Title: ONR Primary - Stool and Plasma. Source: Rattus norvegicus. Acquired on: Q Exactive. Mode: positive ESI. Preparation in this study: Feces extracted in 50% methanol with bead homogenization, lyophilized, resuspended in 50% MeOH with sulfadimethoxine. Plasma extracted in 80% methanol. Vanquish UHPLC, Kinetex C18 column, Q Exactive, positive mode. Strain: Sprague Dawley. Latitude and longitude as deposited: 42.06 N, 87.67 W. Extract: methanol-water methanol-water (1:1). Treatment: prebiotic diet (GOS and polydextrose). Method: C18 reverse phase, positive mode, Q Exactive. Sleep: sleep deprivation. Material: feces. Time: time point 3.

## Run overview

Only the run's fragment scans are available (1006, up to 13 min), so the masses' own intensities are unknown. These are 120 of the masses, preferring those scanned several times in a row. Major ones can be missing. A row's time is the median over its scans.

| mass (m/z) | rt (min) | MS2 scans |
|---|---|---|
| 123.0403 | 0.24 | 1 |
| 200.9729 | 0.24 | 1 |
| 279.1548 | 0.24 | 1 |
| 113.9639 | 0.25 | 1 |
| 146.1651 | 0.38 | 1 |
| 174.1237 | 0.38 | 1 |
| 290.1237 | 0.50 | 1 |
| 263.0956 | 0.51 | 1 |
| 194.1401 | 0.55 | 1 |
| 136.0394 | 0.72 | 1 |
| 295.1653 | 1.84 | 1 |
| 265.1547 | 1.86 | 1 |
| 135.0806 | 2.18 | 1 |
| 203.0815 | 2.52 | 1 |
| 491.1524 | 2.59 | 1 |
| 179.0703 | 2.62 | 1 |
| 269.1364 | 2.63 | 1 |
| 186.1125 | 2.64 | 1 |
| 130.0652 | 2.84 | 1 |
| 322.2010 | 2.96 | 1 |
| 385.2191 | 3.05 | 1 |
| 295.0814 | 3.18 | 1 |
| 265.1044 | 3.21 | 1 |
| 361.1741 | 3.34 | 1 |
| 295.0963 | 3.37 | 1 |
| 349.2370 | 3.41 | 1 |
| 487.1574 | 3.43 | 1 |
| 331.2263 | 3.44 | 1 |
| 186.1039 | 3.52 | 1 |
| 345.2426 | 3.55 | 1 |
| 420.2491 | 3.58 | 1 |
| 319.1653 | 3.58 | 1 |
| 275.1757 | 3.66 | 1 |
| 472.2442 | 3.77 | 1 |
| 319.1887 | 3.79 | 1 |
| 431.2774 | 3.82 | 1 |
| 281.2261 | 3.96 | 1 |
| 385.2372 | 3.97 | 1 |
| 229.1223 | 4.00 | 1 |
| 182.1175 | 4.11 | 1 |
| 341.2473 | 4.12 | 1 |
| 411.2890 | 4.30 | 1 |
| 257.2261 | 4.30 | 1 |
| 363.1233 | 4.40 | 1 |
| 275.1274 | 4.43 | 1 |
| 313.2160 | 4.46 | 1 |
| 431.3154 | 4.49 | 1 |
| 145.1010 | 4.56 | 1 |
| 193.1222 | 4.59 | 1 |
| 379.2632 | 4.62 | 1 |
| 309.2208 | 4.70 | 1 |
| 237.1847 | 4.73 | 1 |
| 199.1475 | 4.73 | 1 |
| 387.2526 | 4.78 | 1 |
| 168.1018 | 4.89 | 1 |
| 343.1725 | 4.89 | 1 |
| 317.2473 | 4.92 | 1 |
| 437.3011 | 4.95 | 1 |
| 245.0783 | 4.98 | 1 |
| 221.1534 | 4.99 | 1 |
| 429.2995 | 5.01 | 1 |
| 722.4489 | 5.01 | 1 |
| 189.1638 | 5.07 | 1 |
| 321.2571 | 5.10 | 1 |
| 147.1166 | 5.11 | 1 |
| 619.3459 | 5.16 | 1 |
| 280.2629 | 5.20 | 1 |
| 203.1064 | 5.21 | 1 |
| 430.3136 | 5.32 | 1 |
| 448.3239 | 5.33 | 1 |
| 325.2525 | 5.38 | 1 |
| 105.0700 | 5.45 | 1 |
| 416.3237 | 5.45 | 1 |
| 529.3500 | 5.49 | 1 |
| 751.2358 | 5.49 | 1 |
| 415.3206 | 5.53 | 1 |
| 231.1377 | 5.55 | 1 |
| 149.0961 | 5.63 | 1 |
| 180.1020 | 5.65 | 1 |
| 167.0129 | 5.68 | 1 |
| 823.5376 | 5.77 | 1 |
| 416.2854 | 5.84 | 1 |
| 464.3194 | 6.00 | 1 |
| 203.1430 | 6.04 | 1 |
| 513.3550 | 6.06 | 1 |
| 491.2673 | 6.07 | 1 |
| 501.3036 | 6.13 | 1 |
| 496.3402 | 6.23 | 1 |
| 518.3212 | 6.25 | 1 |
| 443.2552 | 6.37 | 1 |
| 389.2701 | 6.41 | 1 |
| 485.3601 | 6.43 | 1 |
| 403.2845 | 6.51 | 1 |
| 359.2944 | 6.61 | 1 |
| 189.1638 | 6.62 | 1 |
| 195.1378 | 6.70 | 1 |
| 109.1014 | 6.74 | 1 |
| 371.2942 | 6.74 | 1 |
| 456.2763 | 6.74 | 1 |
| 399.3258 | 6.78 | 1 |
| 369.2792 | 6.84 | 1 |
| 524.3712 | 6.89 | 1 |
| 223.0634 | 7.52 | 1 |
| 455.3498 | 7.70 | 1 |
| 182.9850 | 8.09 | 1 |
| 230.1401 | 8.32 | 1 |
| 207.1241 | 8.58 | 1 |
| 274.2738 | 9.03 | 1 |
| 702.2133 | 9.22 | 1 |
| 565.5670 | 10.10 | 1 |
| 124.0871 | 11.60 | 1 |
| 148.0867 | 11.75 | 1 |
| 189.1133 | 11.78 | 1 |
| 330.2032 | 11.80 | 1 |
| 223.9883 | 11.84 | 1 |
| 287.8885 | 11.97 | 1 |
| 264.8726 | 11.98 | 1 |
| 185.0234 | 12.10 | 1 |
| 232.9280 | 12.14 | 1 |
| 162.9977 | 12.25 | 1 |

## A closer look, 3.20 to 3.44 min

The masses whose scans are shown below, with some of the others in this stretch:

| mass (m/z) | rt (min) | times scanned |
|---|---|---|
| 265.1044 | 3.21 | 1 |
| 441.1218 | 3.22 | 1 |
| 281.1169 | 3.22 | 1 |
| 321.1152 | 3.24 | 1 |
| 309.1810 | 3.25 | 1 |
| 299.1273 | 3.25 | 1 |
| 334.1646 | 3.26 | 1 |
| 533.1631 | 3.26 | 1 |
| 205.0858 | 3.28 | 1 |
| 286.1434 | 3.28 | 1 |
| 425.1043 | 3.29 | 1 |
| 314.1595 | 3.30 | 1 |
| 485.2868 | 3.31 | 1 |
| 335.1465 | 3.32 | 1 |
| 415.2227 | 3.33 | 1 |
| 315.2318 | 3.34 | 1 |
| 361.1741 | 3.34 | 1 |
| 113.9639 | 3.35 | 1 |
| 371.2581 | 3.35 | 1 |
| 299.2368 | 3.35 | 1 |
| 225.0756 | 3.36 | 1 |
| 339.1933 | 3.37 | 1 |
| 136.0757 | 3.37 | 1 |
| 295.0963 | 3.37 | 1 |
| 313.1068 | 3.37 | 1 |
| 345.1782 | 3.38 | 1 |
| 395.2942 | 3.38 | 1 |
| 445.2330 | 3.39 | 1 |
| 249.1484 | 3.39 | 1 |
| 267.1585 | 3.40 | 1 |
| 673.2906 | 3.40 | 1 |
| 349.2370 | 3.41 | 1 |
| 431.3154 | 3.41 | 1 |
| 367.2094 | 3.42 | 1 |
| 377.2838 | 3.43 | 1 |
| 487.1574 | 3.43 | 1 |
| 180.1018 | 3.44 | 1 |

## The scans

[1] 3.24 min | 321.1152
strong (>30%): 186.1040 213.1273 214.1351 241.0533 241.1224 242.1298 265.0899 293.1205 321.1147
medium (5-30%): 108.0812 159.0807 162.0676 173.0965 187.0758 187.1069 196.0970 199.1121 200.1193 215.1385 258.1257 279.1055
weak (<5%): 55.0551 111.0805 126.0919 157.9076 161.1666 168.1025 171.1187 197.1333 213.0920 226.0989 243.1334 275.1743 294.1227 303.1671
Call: Precursor loses CO to 293.1205. Small ions: 108.0812 C7H10N+. Tentative formulas, best first: C17H21O4S+, score 0.45. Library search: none.

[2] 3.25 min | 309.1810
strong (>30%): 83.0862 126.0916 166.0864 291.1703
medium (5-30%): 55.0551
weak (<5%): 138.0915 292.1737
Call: Precursor ion composition C16H25N2O4+; no structure assigned.
Fragment ions: 55.0551 = C4H7+; 83.0862 = C6H11+; 126.0916 = C7H12NO+; 166.0864 = C9H12NO2+; 291.1703 = C16H23N2O3+

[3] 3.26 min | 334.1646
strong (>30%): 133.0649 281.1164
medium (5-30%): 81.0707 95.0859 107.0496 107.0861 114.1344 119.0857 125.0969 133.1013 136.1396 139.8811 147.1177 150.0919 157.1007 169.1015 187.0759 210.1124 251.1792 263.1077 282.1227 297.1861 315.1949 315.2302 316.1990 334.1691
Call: Likely formula C18H20O5 ([M+NH4]+, ion C18H24NO5+). Confidence 0.93.
Fragment ions: 81.0707 = C6H9+; 95.0859 = C7H11+; 107.0496 = C7H7O+; 107.0861 = C8H11+; 119.0857 = C9H11+; 125.0969 = C8H13O+; 133.0649 = C9H9O+; 133.1013 = C10H13+; 147.1177 = C11H15+; 150.0919 = C9H12NO+; 157.1007 = C12H13+; 169.1015 = C13H13+; 187.0759 = C12H11O2+; 210.1124 = C11H16NO3+; 263.1077 = C18H15O2+; 334.1691 = precursor

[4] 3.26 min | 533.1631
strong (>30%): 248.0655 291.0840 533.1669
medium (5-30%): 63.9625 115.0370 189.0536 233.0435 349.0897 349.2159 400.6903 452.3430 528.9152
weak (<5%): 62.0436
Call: Likely formula C24H30O12 ([M+Na]+, ion C24H30NaO12+). Confidence 0.91.
Fragment ions: 115.0370 = C3H8NaO3+; 189.0536 = C9H10NaO3+; 233.0435 = C10H10NaO5+; 248.0655 = C11H13NaO5+•; 291.0840 = C13H16NaO6+; 349.0897 = C15H18NaO8+; 533.1669 = precursor

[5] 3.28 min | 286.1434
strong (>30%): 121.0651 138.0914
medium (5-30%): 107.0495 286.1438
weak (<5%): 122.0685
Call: [M+H]+ of C17H19NO3, probably 3-(4-hydroxyphenyl)-N-[2-(4-hydroxyphenyl)ethyl]propanamide, O=C(CCc1ccc(O)cc1)NCCc1ccc(O)cc1. Confidence 0.72. Likely class: Phenols.
Candidates for C17H19NO3 [M+H]+, with the chance of each: 3-(4-hydroxyphenyl)-N-[2-(4-hydroxyphenyl)ethyl]propanamide, O=C(CCc1ccc(O)cc1)NCCc1ccc(O)cc1: 0.72; other: 0.28
Fragment ions: 107.0495 = C7H7O+ hydroxybenzyl; 121.0651 = C8H9O+ from *CCc1ccc(O)cc1; 138.0914 = C8H12NO+ from *NCCc1ccc(O)cc1; 286.1438 = precursor

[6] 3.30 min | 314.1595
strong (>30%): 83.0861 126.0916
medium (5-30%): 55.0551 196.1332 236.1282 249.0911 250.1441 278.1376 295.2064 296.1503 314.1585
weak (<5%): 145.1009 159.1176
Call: Composition C15H24NO6+; not identified further. Confidence 0.97. Likely class: Carboxylic acids and derivatives.
Fragment ions: 55.0551 = C4H7+; 83.0861 = C6H11+; 126.0916 = C7H12NO+; 196.1332 = C11H18NO2+; 236.1282 = C13H18NO3+; 250.1441 = C14H20NO3+; 296.1503 = C15H22NO5+; 314.1585 = precursor

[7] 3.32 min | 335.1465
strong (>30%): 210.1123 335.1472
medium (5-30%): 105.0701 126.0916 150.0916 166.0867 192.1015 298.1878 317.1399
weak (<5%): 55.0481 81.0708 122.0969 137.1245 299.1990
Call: Best ion formula, uncertain: C16H24NaO6+. Another ion of the same compound would help confirm this.

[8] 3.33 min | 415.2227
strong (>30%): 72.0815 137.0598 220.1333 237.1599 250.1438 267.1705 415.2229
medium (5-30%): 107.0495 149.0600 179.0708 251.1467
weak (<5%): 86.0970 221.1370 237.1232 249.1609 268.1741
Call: Likely formula C23H30N2O5 ([M+H]+, ion C23H31N2O5+). Confidence 1.00. Likely class: Phenols.
Candidates for C23H30N2O5 [M+H]+, with the chance of each: COc1cc(CCC(=O)NCCCCNC(=O)CCc2ccc(O)cc2)ccc1O (in silico): 0.21; other: 0.79
Fragment ions: 72.0815 = C4H10N+; 107.0495 = C7H7O+; 137.0598 = C8H9O2+; 149.0600 = C9H9O2+; 179.0708 = C10H11O3+; 220.1333 = C13H18NO2+; 237.1599 = C13H21N2O2+; 250.1438 = C14H20NO3+; 267.1705 = C14H23N2O3+; 415.2229 = precursor

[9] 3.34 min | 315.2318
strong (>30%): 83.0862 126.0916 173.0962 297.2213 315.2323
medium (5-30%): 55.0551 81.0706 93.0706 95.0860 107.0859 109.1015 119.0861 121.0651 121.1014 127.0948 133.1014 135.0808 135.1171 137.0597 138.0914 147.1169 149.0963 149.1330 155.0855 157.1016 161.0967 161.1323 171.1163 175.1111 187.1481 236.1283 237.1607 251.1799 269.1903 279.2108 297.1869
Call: Best ion formula, uncertain: C21H31O2+. Confidence 0.70.
Fragment ions: 55.0551 = C4H7+; 81.0706 = C6H9+; 83.0862 = C6H11+; 93.0706 = C7H9+; 95.0860 = C7H11+; 107.0859 = C8H11+; 109.1015 = C8H13+; 119.0861 = C9H11+; 121.0651 = C8H9O+; 121.1014 = C9H13+; 133.1014 = C10H13+; 135.0808 = C9H11O+; 135.1171 = C10H15+; 137.0597 = C8H9O2+; 147.1169 = C11H15+; 149.0963 = C10H13O+; 149.1330 = C11H17+; 155.0855 = C12H11+; 157.1016 = C12H13+; 161.0967 = C11H13O+; 161.1323 = C12H17+; 171.1163 = C13H15+; 173.0962 = C12H13O+; 175.1111 = C12H15O+; 187.1481 = C14H19+; 251.1799 = C19H23+; 269.1903 = C19H25O+; 279.2108 = C21H27+; 297.2213 = C21H29O+; 315.2323 = precursor

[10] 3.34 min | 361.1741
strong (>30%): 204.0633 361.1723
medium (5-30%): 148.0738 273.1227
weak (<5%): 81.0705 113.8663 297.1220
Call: Best ion formula, uncertain: C17H26N2NaO5+. This scan alone may not settle the call. Confidence 0.69.
Fragment ions: 81.0705 = C6H9+; 148.0738 = C7H11NNaO+; 204.0633 = C9H11NNaO3+; 361.1723 = precursor

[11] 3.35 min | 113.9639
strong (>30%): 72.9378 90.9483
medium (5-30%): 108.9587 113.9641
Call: Reads as iron adduct ion (FeC2H4NO+). Confidence 0.97.

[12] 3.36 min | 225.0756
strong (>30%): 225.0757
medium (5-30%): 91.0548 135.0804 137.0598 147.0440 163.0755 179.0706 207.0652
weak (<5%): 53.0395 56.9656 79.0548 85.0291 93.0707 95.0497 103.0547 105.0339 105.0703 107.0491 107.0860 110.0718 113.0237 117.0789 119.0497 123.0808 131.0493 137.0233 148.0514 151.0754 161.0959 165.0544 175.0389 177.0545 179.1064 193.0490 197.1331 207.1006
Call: Likely formula C11H12O5 ([M+H]+, ion C11H13O5+). Confidence 0.95.
Candidates for C11H12O5 [M+H]+, with the chance of each: Multiforisin A, CC=Cc1oc(=O)c(CO)c(OC)c1C=O: 0.27; Erinaceolactone F, COc1cc2c(c(O)c1CCO)COC2=O: 0.13; other: 0.60
Fragment ions: 53.0395 = C4H5+; 79.0548 = C6H7+; 85.0291 = C4H5O2+; 91.0548 = C7H7+; 93.0707 = C7H9+; 95.0497 = C6H7O+; 103.0547 = C8H7+; 105.0339 = C7H5O+; 105.0703 = C8H9+; 107.0491 = C7H7O+; 107.0860 = C8H11+; 113.0237 = C5H5O3+; 119.0497 = C8H7O+; 123.0808 = C8H11O+; 131.0493 = C9H7O+; 135.0804 = C9H11O+; 137.0233 = C7H5O3+; 137.0598 = C8H9O2+; 147.0440 = C9H7O2+; 151.0754 = C9H11O2+; 163.0755 = C10H11O2+; 165.0544 = C9H9O3+; 175.0389 = C10H7O3+; 177.0545 = C10H9O3+; 179.0706 = C10H11O3+; 193.0490 = C10H9O4+; 207.0652 = C11H11O4+; 225.0757 = precursor

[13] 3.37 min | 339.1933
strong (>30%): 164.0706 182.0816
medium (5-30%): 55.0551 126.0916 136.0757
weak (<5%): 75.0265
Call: Composition C20H28NaO3+; not identified further. Another ion of the same compound would help confirm this. Some main peaks are unassigned, so the spectrum may be mixed.

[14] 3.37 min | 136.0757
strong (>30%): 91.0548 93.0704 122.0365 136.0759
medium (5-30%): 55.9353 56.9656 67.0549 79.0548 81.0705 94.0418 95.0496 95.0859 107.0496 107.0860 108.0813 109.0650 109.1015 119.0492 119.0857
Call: Composition C8H10NO+; not identified further. Confidence 1.00.
Fragment ions: 67.0549 = C5H7+; 79.0548 = C6H7+; 81.0705 = C6H9+; 91.0548 = C7H7+; 93.0704 = C7H9+; 94.0418 = C6H6O+•; 95.0496 = C6H7O+; 107.0496 = C7H7O+; 108.0813 = C7H10N+; 109.0650 = C7H9O+; 119.0492 = C8H7O+; 136.0759 = precursor

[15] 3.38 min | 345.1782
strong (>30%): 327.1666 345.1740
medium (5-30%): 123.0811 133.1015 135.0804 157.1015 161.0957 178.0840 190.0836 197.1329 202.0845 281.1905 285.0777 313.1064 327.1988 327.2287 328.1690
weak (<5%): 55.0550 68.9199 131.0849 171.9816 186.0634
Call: Small ions: 157.1015 C12H13+, 135.0804 C9H11O+, 133.1015 C10H13+, 123.0811 C8H11O+. No confident formula. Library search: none.

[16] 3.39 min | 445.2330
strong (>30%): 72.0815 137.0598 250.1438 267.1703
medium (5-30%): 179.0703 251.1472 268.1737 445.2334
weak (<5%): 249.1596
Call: Tentatively JBIR-94, COc1cc(CCC(=O)NCCCCNC(=O)CCc2ccc(O)c(OC)c2)ccc1O (C24H32N2O6, [M+H]+). Confidence 0.70. Likely class: Phenols.
Candidates for C24H32N2O6 [M+H]+, with the chance of each: JBIR-94, COc1cc(CCC(=O)NCCCCNC(=O)CCc2ccc(O)c(OC)c2)ccc1O: 0.70; other: 0.30
Fragment ions: 72.0815 = C4H10N+; 137.0598 = C8H9O2+; 179.0703 = C10H11O3+; 249.1596 = C14H21N2O2+; 250.1438 = C14H20NO3+; 267.1703 = C14H23N2O3+; 445.2334 = precursor

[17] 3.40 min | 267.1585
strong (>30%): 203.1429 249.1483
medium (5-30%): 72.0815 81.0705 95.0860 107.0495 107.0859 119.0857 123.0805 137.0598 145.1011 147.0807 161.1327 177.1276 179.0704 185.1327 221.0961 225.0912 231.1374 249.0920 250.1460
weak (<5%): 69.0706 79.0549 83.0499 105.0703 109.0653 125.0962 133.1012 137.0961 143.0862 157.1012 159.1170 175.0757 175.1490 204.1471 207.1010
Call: Likely formula C15H22O4 ([M+H]+, ion C15H23O4+). Confidence 0.88.
Fragment ions: 81.0705 = C6H9+; 83.0499 = C5H7O+; 95.0860 = C7H11+; 107.0495 = C7H7O+; 107.0859 = C8H11+; 119.0857 = C9H11+; 123.0805 = C8H11O+; 137.0598 = C8H9O2+; 145.1011 = C11H13+; 147.0807 = C10H11O+; 157.1012 = C12H13+; 161.1327 = C12H17+; 175.1490 = C13H19+; 177.1276 = C12H17O+; 179.0704 = C10H11O3+; 185.1327 = C14H17+; 203.1429 = C14H19O+; 207.1010 = C12H15O3+; 249.1483 = C15H21O3+

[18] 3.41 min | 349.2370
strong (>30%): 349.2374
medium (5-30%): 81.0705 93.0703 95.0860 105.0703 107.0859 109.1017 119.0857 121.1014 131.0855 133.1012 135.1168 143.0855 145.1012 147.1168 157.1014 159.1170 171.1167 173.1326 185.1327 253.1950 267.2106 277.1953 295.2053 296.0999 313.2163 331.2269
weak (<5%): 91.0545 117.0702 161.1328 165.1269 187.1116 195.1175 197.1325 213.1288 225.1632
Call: Tentatively Alfadolone, CC12CC(=O)C3C(CCC4CC(O)CCC43C)C1CCC2C(=O)CO or a related isomer (C21H32O4, [M+H]+). Confidence 0.66.
Candidates for C21H32O4 [M+H]+, with the chance of each: Alfadolone, CC12CC(=O)C3C(CCC4CC(O)CCC43C)C1CCC2C(=O)CO: 0.29; CC(=O)C1(O)CCC2C3CCC4CC(O)CCC4(C)C3C(=O)CC21C: 0.20; CC(=O)C1CCC2C3CCC4CC(O)C(O)CC4(C)C3C(=O)CC12C: 0.07; other: 0.44
Fragment ions: 81.0705 = C6H9+; 91.0545 = C7H7+; 93.0703 = C7H9+; 95.0860 = C7H11+; 105.0703 = C8H9+; 107.0859 = C8H11+; 109.1017 = C8H13+; 117.0702 = C9H9+; 119.0857 = C9H11+; 121.1014 = C9H13+; 131.0855 = C10H11+; 133.1012 = C10H13+; 135.1168 = C10H15+; 143.0855 = C11H11+; 145.1012 = C11H13+; 147.1168 = C11H15+; 157.1014 = C12H13+; 159.1170 = C12H15+; 161.1328 = C12H17+; 165.1269 = C11H17O+; 171.1167 = C13H15+; 173.1326 = C13H17+; 185.1327 = C14H17+; 187.1116 = C13H15O+; 253.1950 = C19H25+; 267.2106 = C20H27+; 277.1953 = C21H25+; 295.2053 = C21H27O+; 313.2163 = C21H29O2+; 331.2269 = C21H31O3+; 349.2374 = precursor

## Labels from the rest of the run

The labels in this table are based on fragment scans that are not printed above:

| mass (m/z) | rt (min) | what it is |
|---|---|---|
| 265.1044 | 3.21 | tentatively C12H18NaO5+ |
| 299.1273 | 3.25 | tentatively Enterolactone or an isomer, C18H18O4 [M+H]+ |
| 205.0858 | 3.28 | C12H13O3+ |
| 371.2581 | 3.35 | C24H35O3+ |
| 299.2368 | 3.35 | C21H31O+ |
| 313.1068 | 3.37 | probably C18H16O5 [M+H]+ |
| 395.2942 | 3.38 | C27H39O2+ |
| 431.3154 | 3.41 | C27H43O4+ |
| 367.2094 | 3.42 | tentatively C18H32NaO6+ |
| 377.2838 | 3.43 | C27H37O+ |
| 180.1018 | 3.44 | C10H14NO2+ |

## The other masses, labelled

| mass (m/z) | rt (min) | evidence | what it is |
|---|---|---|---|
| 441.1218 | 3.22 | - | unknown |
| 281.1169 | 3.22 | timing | probably [M+H-H2O]+ of the molecule that gives 299.1273 (tentatively Enterolactone or an isomer) |
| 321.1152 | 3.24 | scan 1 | unknown |
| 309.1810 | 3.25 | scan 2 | C16H25N2O4+ |
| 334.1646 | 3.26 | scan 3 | probably C18H20O5 [M+NH4]+ |
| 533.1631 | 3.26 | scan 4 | probably C24H30O12 [M+Na]+ |
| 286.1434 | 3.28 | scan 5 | likely 3-(4-hydroxyphenyl)-N-[2-(4-hydroxyphenyl)ethyl]propanamide, C17H19NO3 [M+H]+ |
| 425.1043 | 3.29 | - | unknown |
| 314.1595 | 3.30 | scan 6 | C15H24NO6+ |
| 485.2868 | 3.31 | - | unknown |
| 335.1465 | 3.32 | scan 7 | tentatively C16H24NaO6+ |
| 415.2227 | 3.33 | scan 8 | probably C23H30N2O5 [M+H]+ |
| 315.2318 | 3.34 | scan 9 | tentatively C21H31O2+ |
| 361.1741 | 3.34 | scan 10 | tentatively C17H26N2NaO5+ |
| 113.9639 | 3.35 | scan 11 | probably an iron adduct ion |
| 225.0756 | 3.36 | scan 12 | probably C11H12O5 [M+H]+ |
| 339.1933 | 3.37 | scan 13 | probably C20H28NaO3+ (the spectrum may be mixed) |
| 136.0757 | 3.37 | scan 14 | C8H10NO+ |
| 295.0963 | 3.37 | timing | probably [M+H-H2O]+ of the molecule that gives 313.1068 (C18H16O5) |
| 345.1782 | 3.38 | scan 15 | unknown |
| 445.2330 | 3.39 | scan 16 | tentatively JBIR-94, C24H32N2O6 [M+H]+ |
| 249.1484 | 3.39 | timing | probably [M+H-H2O]+ of the molecule that gives 267.1585 (C15H22O4) |
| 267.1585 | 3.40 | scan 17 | probably C15H22O4 [M+H]+ |
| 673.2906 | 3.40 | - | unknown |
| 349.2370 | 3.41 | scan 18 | tentatively Alfadolone or an isomer, C21H32O4 [M+H]+ |
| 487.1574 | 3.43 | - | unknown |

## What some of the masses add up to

- At 3.25 min, 2 masses probably come from one molecule, tentatively Enterolactone or an isomer (C18H18O4): 299.1273 [M+H]+ and 281.1169 [M+H-H2O]+.
- At 3.37 min, 2 masses probably come from one molecule, C18H16O5: 313.1068 [M+H]+ and 295.0963 [M+H-H2O]+.
- At 3.40 min, 2 masses probably come from one molecule, C15H22O4: 267.1585 [M+H]+ and 249.1484 [M+H-H2O]+.